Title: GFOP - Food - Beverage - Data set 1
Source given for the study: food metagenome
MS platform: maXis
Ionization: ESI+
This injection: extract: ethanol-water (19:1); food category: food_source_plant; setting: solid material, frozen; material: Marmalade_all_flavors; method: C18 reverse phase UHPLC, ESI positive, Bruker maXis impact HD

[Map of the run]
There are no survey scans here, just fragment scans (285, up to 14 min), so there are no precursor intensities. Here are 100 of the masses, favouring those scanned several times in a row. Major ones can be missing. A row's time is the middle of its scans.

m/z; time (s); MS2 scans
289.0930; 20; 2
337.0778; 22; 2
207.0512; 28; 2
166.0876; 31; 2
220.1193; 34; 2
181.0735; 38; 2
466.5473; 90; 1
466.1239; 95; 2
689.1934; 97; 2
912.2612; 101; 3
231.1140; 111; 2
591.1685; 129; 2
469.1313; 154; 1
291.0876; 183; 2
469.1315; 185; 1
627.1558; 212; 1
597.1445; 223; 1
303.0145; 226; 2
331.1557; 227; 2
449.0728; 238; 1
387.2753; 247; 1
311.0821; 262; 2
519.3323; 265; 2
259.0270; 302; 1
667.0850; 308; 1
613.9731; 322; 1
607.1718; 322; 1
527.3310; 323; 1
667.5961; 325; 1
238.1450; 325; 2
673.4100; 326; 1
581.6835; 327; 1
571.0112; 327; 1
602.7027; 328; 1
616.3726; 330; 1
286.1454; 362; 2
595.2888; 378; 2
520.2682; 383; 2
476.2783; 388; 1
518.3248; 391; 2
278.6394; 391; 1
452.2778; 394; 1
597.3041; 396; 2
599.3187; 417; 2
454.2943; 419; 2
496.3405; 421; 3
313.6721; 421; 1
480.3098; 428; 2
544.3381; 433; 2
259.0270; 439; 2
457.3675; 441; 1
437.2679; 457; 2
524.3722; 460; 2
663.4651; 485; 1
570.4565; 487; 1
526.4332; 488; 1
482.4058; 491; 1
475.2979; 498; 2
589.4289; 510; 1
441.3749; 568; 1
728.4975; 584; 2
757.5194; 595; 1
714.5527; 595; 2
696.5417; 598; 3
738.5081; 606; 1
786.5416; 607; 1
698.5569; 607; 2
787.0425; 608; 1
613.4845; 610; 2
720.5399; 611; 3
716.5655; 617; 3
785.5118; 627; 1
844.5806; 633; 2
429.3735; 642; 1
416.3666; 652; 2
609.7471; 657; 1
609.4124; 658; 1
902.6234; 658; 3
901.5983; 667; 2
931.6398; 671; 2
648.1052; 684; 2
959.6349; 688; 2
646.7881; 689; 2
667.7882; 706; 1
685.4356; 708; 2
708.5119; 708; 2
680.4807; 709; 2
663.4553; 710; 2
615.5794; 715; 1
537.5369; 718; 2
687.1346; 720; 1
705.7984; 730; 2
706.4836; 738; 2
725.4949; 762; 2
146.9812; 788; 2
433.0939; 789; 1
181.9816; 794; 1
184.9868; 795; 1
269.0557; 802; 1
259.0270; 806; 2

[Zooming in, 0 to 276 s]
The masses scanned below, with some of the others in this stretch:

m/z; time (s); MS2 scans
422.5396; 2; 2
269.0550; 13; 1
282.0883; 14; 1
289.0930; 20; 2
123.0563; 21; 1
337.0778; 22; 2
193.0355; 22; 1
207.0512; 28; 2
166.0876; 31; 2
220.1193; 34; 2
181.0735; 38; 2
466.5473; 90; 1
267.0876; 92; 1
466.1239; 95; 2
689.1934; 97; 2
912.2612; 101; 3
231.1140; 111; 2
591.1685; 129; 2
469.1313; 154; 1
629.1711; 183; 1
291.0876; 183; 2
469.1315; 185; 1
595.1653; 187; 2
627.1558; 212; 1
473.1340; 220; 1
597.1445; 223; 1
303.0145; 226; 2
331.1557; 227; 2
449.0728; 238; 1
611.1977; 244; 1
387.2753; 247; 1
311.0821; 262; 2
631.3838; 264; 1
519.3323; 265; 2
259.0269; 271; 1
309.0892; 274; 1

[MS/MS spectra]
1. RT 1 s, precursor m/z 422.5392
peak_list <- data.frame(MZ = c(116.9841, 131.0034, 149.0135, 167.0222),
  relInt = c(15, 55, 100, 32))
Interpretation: Reads as inorganic or metal-containing ion. This scan alone may not settle the call.

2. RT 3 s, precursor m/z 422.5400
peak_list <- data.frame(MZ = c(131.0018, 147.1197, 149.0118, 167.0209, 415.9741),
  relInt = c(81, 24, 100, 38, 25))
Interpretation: Reads as inorganic or metal-containing ion. This scan alone may not settle the call.

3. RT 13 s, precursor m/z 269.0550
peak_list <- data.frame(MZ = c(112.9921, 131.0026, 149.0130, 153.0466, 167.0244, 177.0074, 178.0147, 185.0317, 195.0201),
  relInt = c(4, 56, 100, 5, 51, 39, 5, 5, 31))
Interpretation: Reads as metal adduct ion.

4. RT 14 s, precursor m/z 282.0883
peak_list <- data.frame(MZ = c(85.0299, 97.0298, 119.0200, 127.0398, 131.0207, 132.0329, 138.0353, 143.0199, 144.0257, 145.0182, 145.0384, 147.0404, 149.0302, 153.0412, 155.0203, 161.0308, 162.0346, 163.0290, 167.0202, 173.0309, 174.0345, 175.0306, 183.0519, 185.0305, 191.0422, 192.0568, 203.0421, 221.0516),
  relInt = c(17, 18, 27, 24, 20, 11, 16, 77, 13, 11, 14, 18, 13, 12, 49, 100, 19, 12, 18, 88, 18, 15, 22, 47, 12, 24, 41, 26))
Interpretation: Low-mass fragments fit 97.0298 C5H5O2+, 85.0299 C4H5O2+.

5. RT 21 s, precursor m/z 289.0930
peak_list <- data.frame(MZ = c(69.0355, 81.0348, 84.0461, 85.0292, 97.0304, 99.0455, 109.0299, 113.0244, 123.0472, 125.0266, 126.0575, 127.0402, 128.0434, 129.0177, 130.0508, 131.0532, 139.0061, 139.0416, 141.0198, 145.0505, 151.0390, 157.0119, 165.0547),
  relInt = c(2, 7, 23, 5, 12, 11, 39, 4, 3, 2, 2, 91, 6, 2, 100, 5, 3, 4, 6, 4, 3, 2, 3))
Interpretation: The ion is C12H17O8+.
Assigned peaks:
145.0505: C6H9O4+ loss of C6H8O4
141.0198: C6H5O4+ loss of C6H12O4
127.0402: C6H7O3+ loss of C6H10O5
113.0244: C5H5O3+ loss of C7H12O5
109.0299: C6H5O2+ loss of C6H12O6
99.0455: C5H7O2+ loss of C7H10O6
85.0292: C4H5O2+
81.0348: C5H5O+

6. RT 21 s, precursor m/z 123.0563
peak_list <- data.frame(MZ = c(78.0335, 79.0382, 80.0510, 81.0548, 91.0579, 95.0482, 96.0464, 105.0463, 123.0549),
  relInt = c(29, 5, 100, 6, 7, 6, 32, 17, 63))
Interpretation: Likely Nicotinamide, NC(=O)c1cccnc1 (C6H6N2O, [M+H]+). Likely class: Pyridines and derivatives.
Assigned peaks:
123.0549: C6H7N2O+ precursor
105.0463: C6H5N2+ loss of H2O
80.0510: C5H6N+ loss of HNCO
78.0335: C5H4N+ loss of CH3NO
Structure candidates for C6H6N2O [M+H]+, most likely first:
Nicotinamide, NC(=O)c1cccnc1 90%
not listed 10%

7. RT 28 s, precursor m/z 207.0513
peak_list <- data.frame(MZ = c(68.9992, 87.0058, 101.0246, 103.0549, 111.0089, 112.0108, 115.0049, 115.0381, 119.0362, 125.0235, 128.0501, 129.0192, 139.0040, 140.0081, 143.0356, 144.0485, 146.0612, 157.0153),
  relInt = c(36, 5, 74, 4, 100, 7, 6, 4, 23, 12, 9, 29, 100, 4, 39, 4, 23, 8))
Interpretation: Ion C7H11O7+, likely [M+H]+ of C7H10O7; structure open. Likely class: Carboxylic acids and derivatives.
Assigned peaks:
157.0153: C6H5O5+
143.0356: C6H7O4+ loss of CH2O2 + H2O
129.0192: C5H5O4+ loss of C2H6O3
125.0235: C6H5O3+
111.0089: C5H3O3+
101.0246: C4H5O3+ loss of C3H6O4
Structure candidates for C7H10O7 [M+H]+, most likely first:
2-hydroxy-2-(2-methoxy-2-oxoethyl)butanedioic acid, COC(=O)CC(O)(CC(=O)O)C(=O)O 37%
3-Hydroxy-3-(methoxycarbonyl)pentanedioic acid, COC(=O)C(O)(CC(=O)O)CC(=O)O 6%
not listed 57%

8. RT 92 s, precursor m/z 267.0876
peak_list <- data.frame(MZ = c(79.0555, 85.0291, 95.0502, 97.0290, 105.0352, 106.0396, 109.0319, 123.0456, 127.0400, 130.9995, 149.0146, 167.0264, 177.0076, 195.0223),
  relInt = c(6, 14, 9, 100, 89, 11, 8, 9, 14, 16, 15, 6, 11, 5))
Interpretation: The ion is C13H15O6+.
Assigned peaks:
130.9995: C4H3O5+ loss of C9H12O
127.0400: C6H7O3+ loss of C7H8O3
123.0456: C7H7O2+ loss of C6H8O4
105.0352: C7H5O+ loss of C6H10O5
97.0290: C5H5O2+ loss of C8H10O4
95.0502: C6H7O+ loss of C7H8O5
85.0291: C4H5O2+ loss of C9H10O4
79.0555: C6H7+ loss of C7H8O6

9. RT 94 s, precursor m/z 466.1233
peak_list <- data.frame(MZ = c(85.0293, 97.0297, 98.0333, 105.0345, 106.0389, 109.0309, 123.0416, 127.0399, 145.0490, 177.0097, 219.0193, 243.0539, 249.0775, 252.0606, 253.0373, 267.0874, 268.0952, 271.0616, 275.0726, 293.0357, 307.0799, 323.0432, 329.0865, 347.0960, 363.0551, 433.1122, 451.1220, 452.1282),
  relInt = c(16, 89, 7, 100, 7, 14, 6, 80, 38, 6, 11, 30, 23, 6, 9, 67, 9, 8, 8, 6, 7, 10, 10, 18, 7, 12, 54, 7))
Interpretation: Tentative formulas, best first: C21H19F3N3O6+ 0.08. Low-mass fragments fit 97.0297 C5H5O2+, 85.0293 C4H5O2+.

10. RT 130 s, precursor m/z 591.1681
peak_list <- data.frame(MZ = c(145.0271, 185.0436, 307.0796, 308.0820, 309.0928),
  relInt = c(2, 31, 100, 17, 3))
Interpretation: The ion is C26H32NaO14+.
Assigned peaks:
185.0436: C6H10NaO5+

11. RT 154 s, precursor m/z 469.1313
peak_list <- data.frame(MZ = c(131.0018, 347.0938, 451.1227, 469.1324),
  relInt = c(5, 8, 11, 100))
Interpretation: The ion is C19H26NaO12+. This scan alone may not settle the call.

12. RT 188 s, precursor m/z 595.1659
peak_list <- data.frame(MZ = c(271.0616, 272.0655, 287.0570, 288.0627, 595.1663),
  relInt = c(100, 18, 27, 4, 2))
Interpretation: Ion C27H31O15+, likely [M]+ of C27H31O15; structure open. Likely class: Flavonoids.
Assigned peaks:
595.1663: C27H31O15+ precursor
287.0570: C15H11O6+
271.0616: C15H11O5+
Structure candidates for C27H31O15 [M]+, most likely first:
Pelargonidin 3-O-sophoroside, OCC1OC(OC2C(Oc3cc4c(O)cc(O)cc4[o+]c3-c3ccc(O)cc3)OC(CO)C(O)C2O)C(O)C(O)C1O 9%
Pelargonidin-3,5-di-beta-D-glucoside, OCC1OC(Oc2cc3c(OC4OC(CO)C(O)C(O)C4O)cc(O)cc3[o+]c2-c2ccc(O)cc2)C(O)C(O)C1O 7%
OCC1OC(Oc2cc3c(OC4OC(O)C(O)C(O)C4CO)cc(O)cc3[o+]c2-c2ccc(O)cc2)C(O)C(O)C1O 6%
not listed 78%

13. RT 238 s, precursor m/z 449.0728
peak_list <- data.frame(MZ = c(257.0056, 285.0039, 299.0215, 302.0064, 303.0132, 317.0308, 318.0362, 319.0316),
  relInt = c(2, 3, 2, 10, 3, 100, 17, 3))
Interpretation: Tentatively COc1c(O)cc2c(=O)oc3c(O)c(OC4OCC(O)C(O)C4O)cc4c(=O)oc1c2c34 or a related isomer (C20H16O12, [M+H]+). Likely class: Tannins.
Assigned peaks:
317.0308: C15H9O8+ loss of C5H8O4
Structure candidates for C20H16O12 [M+H]+, most likely first:
COc1c(O)cc2c(=O)oc3c(O)c(OC4OCC(O)C(O)C4O)cc4c(=O)oc1c2c34 25%
not listed 75%

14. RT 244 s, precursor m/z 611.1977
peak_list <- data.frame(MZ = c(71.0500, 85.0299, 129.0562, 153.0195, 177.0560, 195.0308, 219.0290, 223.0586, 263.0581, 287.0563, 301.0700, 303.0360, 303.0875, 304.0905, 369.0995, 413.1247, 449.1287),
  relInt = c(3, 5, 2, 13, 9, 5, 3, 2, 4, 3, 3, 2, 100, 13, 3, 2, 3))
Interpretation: Tentatively Hesperidin, COc1ccc(C2CC(=O)c3c(O)cc(OC4OC(COC5OC(C)C(O)C(O)C5O)C(O)C(O)C4O)cc3O2)cc1O or a related isomer (C28H34O15, [M+H]+). Likely class: Flavonoids.
Assigned peaks:
303.0875: C16H15O6+
195.0308: C9H7O5+
177.0560: C10H9O3+
153.0195: C7H5O4+
85.0299: C4H5O2+

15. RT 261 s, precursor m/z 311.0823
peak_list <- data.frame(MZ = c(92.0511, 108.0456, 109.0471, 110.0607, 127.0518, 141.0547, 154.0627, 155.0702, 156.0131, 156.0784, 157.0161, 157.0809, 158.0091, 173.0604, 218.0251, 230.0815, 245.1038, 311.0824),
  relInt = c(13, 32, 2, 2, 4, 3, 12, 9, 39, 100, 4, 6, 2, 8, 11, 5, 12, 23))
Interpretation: Likely Sulfadimethoxine, COc1cc(NS(=O)(=O)c2ccc(N)cc2)nc(OC)n1 (C12H14N4O4S, [M+H]+). Likely class: Benzene and substituted derivatives.
Assigned peaks:
311.0824: C12H15N4O4S+ precursor
245.1038: C12H13N4O2+ loss of H2O2S
218.0251: C6H8N3O4S+ from *S(=O)(=O)Nc1cc(OC)nc(OC)n1
156.0784: C6H10N3O2+ from *Nc1cc(OC)nc(OC)n1
156.0131: C6H6NO2S+ from *S(=O)(=O)c1ccc(N)cc1
154.0627: C6H8N3O2+ from *Nc1cc(OC)nc(OC)n1
108.0456: C6H6NO+
92.0511: C6H6N+ from *c1ccc(N)cc1
Structure candidates for C12H14N4O4S [M+H]+, most likely first:
Sulfadimethoxine, COc1cc(NS(=O)(=O)c2ccc(N)cc2)nc(OC)n1 79%
sulphamoprine, COc1cc(OC)nc(NS(=O)(=O)c2ccc(N)cc2)n1 9%
Sulfadoxine, COc1ncnc(NS(=O)(=O)c2ccc(N)cc2)c1OC 5%
not listed 7%

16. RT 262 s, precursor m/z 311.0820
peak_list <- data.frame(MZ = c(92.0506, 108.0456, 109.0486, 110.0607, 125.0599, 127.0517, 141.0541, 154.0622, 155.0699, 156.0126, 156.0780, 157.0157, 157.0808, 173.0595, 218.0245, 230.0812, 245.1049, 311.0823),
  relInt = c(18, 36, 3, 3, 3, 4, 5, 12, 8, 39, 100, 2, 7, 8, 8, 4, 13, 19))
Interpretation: Likely Sulfadimethoxine, COc1cc(NS(=O)(=O)c2ccc(N)cc2)nc(OC)n1 (C12H14N4O4S, [M+H]+). Likely class: Benzene and substituted derivatives.
Assigned peaks:
311.0823: C12H15N4O4S+ precursor
245.1049: C12H13N4O2+ loss of H2O2S
218.0245: C6H8N3O4S+ from *S(=O)(=O)Nc1cc(OC)nc(OC)n1
156.0780: C6H10N3O2+ from *Nc1cc(OC)nc(OC)n1
156.0126: C6H6NO2S+ from *S(=O)(=O)c1ccc(N)cc1
154.0622: C6H8N3O2+ from *Nc1cc(OC)nc(OC)n1
108.0456: C6H6NO+
92.0506: C6H6N+ from *c1ccc(N)cc1
Structure candidates for C12H14N4O4S [M+H]+, most likely first:
Sulfadimethoxine, COc1cc(NS(=O)(=O)c2ccc(N)cc2)nc(OC)n1 79%
sulphamoprine, COc1cc(OC)nc(NS(=O)(=O)c2ccc(N)cc2)n1 9%
Sulfadoxine, COc1ncnc(NS(=O)(=O)c2ccc(N)cc2)c1OC 5%
not listed 7%

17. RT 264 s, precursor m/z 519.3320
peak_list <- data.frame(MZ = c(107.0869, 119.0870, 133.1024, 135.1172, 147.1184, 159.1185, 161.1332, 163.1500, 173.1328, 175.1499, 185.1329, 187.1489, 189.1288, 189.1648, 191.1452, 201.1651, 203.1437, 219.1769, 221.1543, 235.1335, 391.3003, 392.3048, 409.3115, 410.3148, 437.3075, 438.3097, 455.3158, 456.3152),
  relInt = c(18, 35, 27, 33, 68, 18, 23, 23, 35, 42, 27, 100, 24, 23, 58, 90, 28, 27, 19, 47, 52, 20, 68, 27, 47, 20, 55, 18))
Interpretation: [M+H]+ of C30H46O7; probably CC1(C)CCC2(C(=O)O)CCC3(C)C(=CCC4C5(C)CC(O)C(O)C(C)(C(=O)O)C5CCC43C)C2C1O or a near isomer. Likely class: Prenol lipids.
Assigned peaks:
455.3158: C29H43O4+ loss of CH2O2 + H2O
437.3075: C29H41O3+
409.3115: C28H41O2+ loss of C2H6O5
391.3003: C28H39O+
235.1335: C14H19O3+
221.1543: C14H21O2+
219.1769: C15H23O+
203.1437: C14H19O+
201.1651: C15H21+
191.1452: C13H19O+
189.1648: C14H21+
189.1288: C13H17O+
187.1489: C14H19+
185.1329: C14H17+
175.1499: C13H19+
173.1328: C13H17+
163.1500: C12H19+
161.1332: C12H17+
159.1185: C12H15+
147.1184: C11H15+
135.1172: C10H15+
133.1024: C10H13+
119.0870: C9H11+
107.0869: C8H11+

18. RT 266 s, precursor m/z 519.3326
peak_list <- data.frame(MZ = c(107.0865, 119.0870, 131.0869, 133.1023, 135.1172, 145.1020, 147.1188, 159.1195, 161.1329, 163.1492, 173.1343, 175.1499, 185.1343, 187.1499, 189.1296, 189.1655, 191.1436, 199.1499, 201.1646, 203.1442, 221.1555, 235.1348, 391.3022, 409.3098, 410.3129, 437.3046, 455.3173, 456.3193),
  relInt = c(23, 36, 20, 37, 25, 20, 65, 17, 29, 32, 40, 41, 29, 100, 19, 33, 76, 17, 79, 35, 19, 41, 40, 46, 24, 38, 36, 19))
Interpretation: [M+H]+ of C30H46O7; probably CC1(C)CCC2(C(=O)O)CCC3(C)C(=CCC4C5(C)CC(O)C(O)C(C)(C(=O)O)C5CCC43C)C2C1O or a near isomer. Likely class: Prenol lipids.
Assigned peaks:
455.3173: C29H43O4+ loss of CH2O2 + H2O
409.3098: C28H41O2+ loss of C2H6O5
391.3022: C28H39O+
235.1348: C14H19O3+
221.1555: C14H21O2+
203.1442: C14H19O+
201.1646: C15H21+
199.1499: C15H19+
191.1436: C13H19O+
189.1655: C14H21+
189.1296: C13H17O+
187.1499: C14H19+
185.1343: C14H17+
175.1499: C13H19+
173.1343: C13H17+
163.1492: C12H19+
161.1329: C12H17+
147.1188: C11H15+
145.1020: C11H13+
135.1172: C10H15+
133.1023: C10H13+
131.0869: C10H11+
119.0870: C9H11+
107.0865: C8H11+

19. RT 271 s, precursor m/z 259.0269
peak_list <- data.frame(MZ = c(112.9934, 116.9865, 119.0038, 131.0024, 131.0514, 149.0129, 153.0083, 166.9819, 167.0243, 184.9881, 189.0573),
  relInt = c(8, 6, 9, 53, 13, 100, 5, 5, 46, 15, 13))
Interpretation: Reads as metal adduct ion.

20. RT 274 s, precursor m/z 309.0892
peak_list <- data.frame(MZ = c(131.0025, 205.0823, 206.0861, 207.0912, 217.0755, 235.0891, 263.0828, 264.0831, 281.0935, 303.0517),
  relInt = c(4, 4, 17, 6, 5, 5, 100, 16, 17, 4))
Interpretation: Likely Flazin, O=C(O)c1cc2c([nH]c3ccccc32)c(-c2ccc(CO)o2)n1 (C17H12N2O4, [M+H]+). Likely class: Harmala alkaloids.
Assigned peaks:
281.0935: C16H13N2O3+ loss of CO
263.0828: C16H11N2O2+ loss of CH2O2
235.0891: C15H11N2O+ loss of C2H2O3
206.0861: C14H10N2+•
Structure candidates for C17H12N2O4 [M+H]+, most likely first:
Flazin, O=C(O)c1cc2c([nH]c3ccccc32)c(-c2ccc(CO)o2)n1 81%
not listed 19%

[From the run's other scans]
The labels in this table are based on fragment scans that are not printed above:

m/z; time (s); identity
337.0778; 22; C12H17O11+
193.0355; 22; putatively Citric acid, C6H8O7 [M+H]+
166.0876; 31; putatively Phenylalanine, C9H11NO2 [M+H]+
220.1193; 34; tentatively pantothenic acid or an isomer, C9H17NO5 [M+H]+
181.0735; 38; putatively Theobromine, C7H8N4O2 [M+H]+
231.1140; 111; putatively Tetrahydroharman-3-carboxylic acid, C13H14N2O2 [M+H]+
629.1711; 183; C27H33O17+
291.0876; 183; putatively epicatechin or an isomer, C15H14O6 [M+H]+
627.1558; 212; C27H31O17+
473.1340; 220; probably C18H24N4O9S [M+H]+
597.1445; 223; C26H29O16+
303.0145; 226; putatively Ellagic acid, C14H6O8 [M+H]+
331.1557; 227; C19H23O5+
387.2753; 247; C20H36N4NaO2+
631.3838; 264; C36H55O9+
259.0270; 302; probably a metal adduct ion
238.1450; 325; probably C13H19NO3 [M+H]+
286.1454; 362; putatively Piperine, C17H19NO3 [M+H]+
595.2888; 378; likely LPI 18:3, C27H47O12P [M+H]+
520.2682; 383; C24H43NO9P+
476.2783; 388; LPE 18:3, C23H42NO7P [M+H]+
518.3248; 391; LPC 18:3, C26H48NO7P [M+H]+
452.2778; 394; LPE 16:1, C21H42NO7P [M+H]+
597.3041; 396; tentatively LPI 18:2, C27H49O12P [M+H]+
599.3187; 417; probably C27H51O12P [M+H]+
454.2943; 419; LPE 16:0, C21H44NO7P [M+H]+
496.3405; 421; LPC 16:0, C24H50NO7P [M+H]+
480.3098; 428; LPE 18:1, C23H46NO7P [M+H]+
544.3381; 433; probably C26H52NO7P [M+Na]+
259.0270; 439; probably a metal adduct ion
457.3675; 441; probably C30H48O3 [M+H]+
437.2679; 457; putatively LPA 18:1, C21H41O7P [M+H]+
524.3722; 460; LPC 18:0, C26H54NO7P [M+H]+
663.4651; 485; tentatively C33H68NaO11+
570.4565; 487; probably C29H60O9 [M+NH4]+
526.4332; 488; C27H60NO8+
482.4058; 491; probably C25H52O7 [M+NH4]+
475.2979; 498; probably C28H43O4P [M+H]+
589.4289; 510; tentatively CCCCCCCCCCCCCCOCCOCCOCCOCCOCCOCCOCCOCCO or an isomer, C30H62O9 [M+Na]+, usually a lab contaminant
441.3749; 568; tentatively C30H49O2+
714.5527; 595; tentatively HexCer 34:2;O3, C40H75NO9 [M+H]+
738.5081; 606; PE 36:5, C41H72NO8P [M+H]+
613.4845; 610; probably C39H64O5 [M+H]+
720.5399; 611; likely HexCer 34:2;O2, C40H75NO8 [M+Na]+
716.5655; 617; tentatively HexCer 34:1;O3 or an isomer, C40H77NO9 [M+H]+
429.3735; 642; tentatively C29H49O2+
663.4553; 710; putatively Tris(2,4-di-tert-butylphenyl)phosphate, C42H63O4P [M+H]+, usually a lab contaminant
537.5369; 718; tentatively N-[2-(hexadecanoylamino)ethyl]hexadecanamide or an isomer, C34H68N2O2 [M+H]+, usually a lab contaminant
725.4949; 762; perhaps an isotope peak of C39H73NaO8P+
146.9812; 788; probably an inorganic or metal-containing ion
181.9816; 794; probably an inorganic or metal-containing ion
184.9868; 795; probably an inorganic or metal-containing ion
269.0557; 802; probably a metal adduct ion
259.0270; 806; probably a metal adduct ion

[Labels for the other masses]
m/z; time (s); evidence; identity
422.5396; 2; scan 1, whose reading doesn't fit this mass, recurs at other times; unknown (perhaps background, or a peak's tail)
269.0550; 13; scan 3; probably a metal adduct ion
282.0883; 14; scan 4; unknown
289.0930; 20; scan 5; C12H17O8+
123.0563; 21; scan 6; likely Nicotinamide, C6H6N2O [M+H]+
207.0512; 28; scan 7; probably C7H10O7 [M+H]+
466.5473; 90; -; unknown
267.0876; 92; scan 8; C13H15O6+
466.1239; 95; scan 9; unknown
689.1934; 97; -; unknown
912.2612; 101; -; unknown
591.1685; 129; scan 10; C26H32NaO14+
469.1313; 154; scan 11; probably C19H26NaO12+
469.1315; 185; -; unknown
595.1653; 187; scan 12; probably C27H31O15 [M]+
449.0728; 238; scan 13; tentatively COc1c(O)cc2c(=O)oc3c(O)c(OC4OCC(O)C(O)C4O)cc4c(=O)oc1c2c34 or an isomer, C20H16O12 [M+H]+
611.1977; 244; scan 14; tentatively Hesperidin or an isomer, C28H34O15 [M+H]+
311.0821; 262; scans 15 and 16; likely Sulfadimethoxine, C12H14N4O4S [M+H]+, often an added standard
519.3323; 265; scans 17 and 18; likely CC1(C)CCC2(C(=O)O)CCC3(C)C(=CCC4C5(C)CC(O)C(O)C(C)(C(=O)O)C5CCC43C)C2C1O or an isomer, C30H46O7 [M+H]+
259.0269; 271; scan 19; probably a metal adduct ion
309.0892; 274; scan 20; likely Flazin, C17H12N2O4 [M+H]+
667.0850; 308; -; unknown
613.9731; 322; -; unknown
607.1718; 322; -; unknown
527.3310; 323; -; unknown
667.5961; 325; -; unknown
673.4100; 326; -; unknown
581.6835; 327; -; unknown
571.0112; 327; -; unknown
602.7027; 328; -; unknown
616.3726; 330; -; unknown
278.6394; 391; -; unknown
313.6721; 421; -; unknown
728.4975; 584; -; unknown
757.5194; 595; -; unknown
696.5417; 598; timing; probably [M+H-H2O]+ of the molecule that gives 714.5527 (tentatively HexCer 34:2;O3)
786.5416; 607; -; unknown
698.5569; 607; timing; probably [M+H]+ of the molecule that gives 720.5399 (likely HexCer 34:2;O2)
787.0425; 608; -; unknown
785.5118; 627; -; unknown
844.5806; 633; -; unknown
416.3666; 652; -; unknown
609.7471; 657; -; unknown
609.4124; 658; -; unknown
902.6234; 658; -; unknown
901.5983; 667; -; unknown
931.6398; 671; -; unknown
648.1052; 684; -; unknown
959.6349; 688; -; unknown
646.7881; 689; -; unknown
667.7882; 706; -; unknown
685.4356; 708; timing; probably [M+Na]+ of the molecule that gives 663.4553 (putatively Tris(2,4-di-tert-butylphenyl)phosphate), usually a lab contaminant
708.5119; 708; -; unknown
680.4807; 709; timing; probably [M+NH4]+ of the molecule that gives 663.4553 (putatively Tris(2,4-di-tert-butylphenyl)phosphate), usually a lab contaminant
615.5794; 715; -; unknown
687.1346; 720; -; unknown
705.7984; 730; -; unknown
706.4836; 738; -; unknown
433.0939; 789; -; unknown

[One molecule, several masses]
- At 595 s, 2 masses probably come from one molecule, tentatively HexCer 34:2;O3 (C40H75NO9): 714.5527 [M+H]+ and 696.5417 [M+H-H2O]+.
- At 611 s, 2 masses probably come from one molecule, likely HexCer 34:2;O2 (C40H75NO8): 720.5399 [M+Na]+ and 698.5569 [M+H]+.
- At 710 s, 3 masses probably come from one molecule, putatively Tris(2,4-di-tert-butylphenyl)phosphate (C42H63O4P), usually a lab contaminant: 663.4553 [M+H]+, 685.4356 [M+Na]+ and 680.4807 [M+NH4]+.